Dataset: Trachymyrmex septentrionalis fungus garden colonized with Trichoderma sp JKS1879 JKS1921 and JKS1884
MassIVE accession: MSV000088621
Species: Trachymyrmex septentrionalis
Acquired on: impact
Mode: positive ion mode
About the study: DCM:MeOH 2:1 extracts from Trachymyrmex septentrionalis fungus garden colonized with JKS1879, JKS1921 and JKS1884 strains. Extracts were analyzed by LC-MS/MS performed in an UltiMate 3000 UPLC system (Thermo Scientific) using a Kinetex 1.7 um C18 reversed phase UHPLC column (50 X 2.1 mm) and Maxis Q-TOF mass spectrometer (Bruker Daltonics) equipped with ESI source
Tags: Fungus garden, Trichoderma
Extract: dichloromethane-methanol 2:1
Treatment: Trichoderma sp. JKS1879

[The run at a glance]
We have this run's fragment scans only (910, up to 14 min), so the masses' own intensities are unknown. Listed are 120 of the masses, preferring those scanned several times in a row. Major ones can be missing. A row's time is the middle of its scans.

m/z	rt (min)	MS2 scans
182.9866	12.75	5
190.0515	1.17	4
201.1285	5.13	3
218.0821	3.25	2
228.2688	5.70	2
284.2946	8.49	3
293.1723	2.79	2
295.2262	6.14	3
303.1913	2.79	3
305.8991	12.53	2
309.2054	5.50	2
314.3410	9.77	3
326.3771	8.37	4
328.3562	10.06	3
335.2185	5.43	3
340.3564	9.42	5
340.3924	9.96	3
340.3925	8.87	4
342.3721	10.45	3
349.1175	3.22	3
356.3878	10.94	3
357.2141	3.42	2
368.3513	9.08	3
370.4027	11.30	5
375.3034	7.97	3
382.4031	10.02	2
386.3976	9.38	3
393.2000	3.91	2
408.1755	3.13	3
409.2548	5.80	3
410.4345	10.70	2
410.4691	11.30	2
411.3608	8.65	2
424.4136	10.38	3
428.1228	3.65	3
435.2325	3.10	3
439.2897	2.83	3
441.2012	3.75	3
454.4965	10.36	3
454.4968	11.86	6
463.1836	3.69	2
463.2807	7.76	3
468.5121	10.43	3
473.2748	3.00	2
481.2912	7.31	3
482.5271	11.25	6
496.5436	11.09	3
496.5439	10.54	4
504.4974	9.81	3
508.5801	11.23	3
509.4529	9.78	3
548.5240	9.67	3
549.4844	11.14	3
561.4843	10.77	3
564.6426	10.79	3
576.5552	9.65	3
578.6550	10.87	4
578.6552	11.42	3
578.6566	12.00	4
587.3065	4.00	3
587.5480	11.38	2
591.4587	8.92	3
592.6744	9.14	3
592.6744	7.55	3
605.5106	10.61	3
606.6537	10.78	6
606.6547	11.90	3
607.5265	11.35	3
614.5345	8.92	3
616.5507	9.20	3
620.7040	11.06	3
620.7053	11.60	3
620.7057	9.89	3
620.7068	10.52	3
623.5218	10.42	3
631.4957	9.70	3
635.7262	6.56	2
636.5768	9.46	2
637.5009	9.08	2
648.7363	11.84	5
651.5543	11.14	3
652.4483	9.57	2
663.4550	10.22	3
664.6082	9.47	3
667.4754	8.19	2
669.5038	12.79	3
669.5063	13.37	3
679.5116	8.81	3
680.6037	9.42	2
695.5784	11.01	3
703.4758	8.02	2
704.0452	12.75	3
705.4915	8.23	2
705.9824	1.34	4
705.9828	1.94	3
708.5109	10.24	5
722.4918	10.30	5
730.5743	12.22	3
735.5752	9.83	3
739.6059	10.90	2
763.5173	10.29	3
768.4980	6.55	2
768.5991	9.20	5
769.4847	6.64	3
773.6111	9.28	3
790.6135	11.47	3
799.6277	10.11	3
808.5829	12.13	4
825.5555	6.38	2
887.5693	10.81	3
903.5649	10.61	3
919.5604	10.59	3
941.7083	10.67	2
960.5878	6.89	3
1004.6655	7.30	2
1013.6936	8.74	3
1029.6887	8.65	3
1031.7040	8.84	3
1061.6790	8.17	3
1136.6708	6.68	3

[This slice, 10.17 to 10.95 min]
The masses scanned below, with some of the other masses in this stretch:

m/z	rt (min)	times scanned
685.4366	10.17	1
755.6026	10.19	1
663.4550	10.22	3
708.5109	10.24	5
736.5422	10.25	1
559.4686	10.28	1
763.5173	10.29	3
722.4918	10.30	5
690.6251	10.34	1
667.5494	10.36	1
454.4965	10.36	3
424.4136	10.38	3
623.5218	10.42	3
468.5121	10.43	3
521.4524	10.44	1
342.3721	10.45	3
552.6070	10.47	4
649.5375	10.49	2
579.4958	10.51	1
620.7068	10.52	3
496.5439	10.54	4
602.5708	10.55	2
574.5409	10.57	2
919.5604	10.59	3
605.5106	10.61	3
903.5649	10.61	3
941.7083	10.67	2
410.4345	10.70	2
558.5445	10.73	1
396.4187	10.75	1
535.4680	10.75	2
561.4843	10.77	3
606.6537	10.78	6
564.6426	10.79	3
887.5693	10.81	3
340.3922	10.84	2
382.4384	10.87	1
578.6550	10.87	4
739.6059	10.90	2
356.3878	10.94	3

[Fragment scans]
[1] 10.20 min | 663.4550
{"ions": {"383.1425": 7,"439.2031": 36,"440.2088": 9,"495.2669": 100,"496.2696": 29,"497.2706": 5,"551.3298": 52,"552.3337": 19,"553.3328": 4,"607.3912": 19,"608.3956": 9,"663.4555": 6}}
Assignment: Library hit: Tris(2,4-di-tert-butylphenyl)phosphate; C42H63O4P; [M+H]+; CC(C)(C)c1ccc(OP(=O)(Oc2ccc(C(C)(C)C)cc2C(C)(C)C)Oc2ccc(C(C)(C)C)cc2C(C)(C)C)c(C(C)(C)C)c1. Class: Organic acids and derivatives / Organic phosphoric acids and derivatives.
Peaks:
- 383.1425 = C22H24O4P+
- 439.2031 = C26H32O4P+
- 495.2669 = C30H40O4P+ (C12H24 lost)
- 551.3298 = C34H48O4P+ (C8H16 lost)
- 607.3912 = C38H56O4P+ (C4H8 lost)
- 663.4555 = C42H64O4P+ (precursor)

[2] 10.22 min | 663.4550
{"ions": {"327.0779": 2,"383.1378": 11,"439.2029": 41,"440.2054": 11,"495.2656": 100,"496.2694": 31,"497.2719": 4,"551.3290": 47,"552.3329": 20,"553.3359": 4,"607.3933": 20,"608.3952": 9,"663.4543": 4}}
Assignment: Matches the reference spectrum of Tris(2,4-di-tert-butylphenyl)phosphate. Formula C42H63O4P, ion [M+H]+, structure CC(C)(C)c1ccc(OP(=O)(Oc2ccc(C(C)(C)C)cc2C(C)(C)C)Oc2ccc(C(C)(C)C)cc2C(C)(C)C)c(C(C)(C)C)c1. (Organic acids and derivatives / Organic phosphoric acids and derivatives).
Peaks:
- 327.0779 = C18H16O4P+
- 439.2029 = C26H32O4P+
- 495.2656 = C30H40O4P+ (C12H24 lost)
- 551.3290 = C34H48O4P+ (C8H16 lost)
- 607.3933 = C38H56O4P+ (C4H8 lost)
- 663.4543 = C42H64O4P+ (precursor)

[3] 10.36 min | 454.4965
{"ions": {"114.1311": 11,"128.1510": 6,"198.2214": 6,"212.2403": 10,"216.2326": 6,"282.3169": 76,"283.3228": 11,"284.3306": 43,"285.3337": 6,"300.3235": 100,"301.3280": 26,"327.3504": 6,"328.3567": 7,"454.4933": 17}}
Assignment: Tentative composition C30H64NO+. This scan alone may not settle the call.

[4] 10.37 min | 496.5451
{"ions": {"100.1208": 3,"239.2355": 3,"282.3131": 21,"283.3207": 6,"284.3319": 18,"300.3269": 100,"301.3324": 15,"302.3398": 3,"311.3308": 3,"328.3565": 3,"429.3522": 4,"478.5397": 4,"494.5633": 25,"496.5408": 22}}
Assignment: The ion is C33H70NO+.
Peaks:
- 284.3319 = C19H42N+
- 300.3269 = C19H42NO+ (C14H28 lost)

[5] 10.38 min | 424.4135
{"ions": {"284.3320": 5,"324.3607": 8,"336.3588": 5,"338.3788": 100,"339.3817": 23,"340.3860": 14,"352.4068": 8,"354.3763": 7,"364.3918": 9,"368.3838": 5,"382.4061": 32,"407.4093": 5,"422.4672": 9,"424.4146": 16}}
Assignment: Tentative composition C27H54NO2+. This scan alone may not settle the call.
Peaks:
- 284.3320 = C19H42N+ (C8H12O2 lost)
- 338.3788 = C23H48N+ (C4H6O2 lost)
- 354.3763 = C23H48NO+ (C4H6O lost)
- 382.4061 = C25H52NO+ (C2H2O lost)
- 424.4146 = C27H54NO2+ (precursor)

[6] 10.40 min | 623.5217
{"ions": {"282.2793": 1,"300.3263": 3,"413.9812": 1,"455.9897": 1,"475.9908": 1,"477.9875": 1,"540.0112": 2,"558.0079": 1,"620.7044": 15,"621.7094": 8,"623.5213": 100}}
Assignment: Reads as inorganic or metal-containing ion. This scan alone may not settle the call.

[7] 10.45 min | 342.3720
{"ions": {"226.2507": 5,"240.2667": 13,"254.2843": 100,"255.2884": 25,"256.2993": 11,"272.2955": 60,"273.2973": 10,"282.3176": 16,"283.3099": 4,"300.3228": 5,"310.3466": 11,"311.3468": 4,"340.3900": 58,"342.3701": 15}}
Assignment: Tentative composition C22H48NO+. This spectrum alone may not be enough to confirm it.
Peaks:
- 254.2843 = C17H36N+ (C5H12O lost)
- 256.2993 = C17H38N+ (C5H10O lost)
- 272.2955 = C17H38NO+ (C5H10 lost)
- 282.3176 = C19H40N+ (C3H8O lost)
- 310.3466 = C21H44N+ (CH4O lost)

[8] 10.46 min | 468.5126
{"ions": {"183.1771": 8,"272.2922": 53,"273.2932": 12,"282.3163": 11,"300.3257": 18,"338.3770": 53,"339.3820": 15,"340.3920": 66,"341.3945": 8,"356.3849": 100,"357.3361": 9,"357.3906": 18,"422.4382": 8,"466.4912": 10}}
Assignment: The ion is C31H66NO+. This scan alone may not settle the call.

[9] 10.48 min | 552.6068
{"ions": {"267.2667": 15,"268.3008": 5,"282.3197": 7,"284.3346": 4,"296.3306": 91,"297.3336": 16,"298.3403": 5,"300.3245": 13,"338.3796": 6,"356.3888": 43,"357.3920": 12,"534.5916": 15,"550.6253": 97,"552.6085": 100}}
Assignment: Tentative composition C37H78NO+.

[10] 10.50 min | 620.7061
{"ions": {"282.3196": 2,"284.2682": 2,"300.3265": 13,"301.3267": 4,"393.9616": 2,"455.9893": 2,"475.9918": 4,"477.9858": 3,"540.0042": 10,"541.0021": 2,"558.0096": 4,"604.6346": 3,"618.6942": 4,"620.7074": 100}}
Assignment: Reads as inorganic or metal-containing ion. This scan alone may not settle the call.

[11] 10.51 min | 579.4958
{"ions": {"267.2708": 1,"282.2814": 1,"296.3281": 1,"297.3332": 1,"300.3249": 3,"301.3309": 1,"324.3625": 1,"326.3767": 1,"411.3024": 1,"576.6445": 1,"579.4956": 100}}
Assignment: The ion is C34H68NaO5+. Another ion of the same compound would help confirm this.

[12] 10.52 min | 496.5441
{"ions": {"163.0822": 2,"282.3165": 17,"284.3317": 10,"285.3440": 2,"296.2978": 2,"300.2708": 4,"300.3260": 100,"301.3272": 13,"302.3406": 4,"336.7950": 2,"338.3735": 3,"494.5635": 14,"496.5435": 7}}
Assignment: The ion is C33H70NO+.
Peaks:
- 282.3165 = C19H40N+
- 284.3317 = C19H42N+
- 300.3260 = C19H42NO+ (C14H28 lost)
- 496.5435 = C33H70NO+ (precursor)

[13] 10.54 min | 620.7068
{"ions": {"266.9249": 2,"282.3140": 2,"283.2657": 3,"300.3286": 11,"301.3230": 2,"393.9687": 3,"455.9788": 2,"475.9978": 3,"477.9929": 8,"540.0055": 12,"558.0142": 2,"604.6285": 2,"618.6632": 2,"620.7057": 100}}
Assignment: Reads as inorganic or metal-containing ion. This scan alone may not settle the call.

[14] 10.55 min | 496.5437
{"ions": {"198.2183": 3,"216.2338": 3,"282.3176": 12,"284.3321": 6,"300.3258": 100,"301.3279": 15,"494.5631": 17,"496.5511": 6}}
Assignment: The ion is C33H70NO+.
Peaks:
- 282.3176 = C19H40N+
- 284.3321 = C19H42N+
- 300.3258 = C19H42NO+ (C14H28 lost)
- 496.5511 = C33H70NO+ (precursor)

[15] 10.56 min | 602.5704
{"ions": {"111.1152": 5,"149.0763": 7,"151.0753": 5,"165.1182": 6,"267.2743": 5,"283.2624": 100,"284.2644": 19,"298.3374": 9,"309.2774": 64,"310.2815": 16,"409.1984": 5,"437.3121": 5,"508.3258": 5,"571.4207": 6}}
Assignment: Tentative composition C36H76NO5+. This scan alone may not settle the call.

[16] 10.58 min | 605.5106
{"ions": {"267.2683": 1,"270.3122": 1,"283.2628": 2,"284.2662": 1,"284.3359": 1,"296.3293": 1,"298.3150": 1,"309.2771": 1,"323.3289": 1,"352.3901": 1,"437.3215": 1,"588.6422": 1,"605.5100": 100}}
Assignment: Tentative composition C36H70NaO5+.

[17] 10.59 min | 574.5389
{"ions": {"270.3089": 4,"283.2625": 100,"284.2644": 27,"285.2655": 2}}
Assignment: Tentative formulas, best first: C34H72NO5+, score 0.24.

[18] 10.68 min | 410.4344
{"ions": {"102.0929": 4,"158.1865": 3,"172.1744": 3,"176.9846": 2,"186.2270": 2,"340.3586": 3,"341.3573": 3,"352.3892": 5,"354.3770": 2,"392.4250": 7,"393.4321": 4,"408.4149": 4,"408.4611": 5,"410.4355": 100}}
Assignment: Tentative composition C27H56NO+.

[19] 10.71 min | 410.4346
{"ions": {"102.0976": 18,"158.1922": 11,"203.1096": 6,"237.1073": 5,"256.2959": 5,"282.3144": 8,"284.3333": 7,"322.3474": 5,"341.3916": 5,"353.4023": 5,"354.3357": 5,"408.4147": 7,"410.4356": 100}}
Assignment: The ion is C27H56NO+. This scan alone may not settle the call.

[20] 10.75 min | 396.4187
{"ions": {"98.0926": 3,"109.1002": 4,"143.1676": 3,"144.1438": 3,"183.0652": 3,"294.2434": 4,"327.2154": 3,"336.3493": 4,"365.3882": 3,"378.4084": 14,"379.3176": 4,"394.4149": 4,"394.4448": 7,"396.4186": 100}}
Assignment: Tentative composition C26H54NO+.

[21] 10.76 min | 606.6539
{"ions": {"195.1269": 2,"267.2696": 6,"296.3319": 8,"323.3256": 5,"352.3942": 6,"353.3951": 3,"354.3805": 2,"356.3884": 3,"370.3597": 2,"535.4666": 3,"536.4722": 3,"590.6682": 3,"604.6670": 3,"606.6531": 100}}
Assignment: Tentative formulas, best first: C41H84NO+, score 0.28.

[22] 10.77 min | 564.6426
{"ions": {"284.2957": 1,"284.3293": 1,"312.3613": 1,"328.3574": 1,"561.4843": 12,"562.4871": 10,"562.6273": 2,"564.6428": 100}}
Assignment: Tentative composition C39H82N+.

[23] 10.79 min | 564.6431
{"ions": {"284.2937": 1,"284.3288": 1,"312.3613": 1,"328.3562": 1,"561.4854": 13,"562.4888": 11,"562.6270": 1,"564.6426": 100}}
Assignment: The ion is C39H82N+. This scan alone may not settle the call.

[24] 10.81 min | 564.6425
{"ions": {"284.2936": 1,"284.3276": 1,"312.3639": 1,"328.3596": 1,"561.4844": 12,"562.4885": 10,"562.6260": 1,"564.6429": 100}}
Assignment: The ion is C39H82N+. This scan alone may not settle the call.

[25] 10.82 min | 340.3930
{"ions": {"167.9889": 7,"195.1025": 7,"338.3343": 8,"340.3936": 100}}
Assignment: Tentative composition C23H50N+. This scan alone may not settle the call.

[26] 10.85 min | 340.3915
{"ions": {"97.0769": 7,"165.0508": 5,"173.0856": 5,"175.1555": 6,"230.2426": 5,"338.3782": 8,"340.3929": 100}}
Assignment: Tentative composition C23H50N+. This scan alone may not settle the call.

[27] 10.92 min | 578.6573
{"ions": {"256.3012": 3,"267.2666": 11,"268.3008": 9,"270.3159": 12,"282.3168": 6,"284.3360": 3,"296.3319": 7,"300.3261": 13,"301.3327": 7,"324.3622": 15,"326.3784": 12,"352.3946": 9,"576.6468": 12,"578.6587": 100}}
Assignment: Tentative composition C40H84N+.

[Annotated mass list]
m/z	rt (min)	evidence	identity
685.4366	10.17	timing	probably [M+Na]+ of the molecule that gives 663.4550 (putatively Tris(2,4-di-tert-butylphenyl)phosphate), usually a lab contaminant
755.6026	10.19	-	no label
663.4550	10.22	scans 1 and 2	putatively Tris(2,4-di-tert-butylphenyl)phosphate, C42H63O4P [M+H]+, usually a lab contaminant
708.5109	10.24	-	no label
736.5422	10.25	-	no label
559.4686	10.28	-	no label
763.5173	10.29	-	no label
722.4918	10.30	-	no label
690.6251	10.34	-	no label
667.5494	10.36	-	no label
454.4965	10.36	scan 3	tentatively C30H64NO+
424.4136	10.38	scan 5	tentatively C27H54NO2+
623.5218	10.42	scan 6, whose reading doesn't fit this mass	no label
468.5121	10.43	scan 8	probably C31H66NO+
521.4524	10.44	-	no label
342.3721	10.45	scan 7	tentatively C22H48NO+
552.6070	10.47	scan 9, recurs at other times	tentatively C37H78NO+ (perhaps background, or a peak's tail)
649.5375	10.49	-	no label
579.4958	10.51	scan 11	probably C34H68NaO5+
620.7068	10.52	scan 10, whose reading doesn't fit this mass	no label
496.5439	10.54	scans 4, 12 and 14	C33H70NO+
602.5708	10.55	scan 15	tentatively C36H76NO5+
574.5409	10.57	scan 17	no label
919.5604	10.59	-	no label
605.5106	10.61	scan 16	tentatively C36H70NaO5+
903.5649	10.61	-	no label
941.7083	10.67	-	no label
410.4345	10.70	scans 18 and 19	tentatively C27H56NO+
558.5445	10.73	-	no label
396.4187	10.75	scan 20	tentatively C26H54NO+
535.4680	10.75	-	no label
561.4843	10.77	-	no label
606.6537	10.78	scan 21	no label
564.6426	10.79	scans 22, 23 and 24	tentatively C39H82N+
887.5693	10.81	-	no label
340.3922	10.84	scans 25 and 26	tentatively C23H50N+
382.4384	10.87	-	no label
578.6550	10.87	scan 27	tentatively C40H84N+
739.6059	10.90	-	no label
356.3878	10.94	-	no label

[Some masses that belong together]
- At 10.22 min, 2 masses probably come from one molecule, putatively Tris(2,4-di-tert-butylphenyl)phosphate (C42H63O4P), usually a lab contaminant: 663.4550 [M+H]+ and 685.4366 [M+Na]+.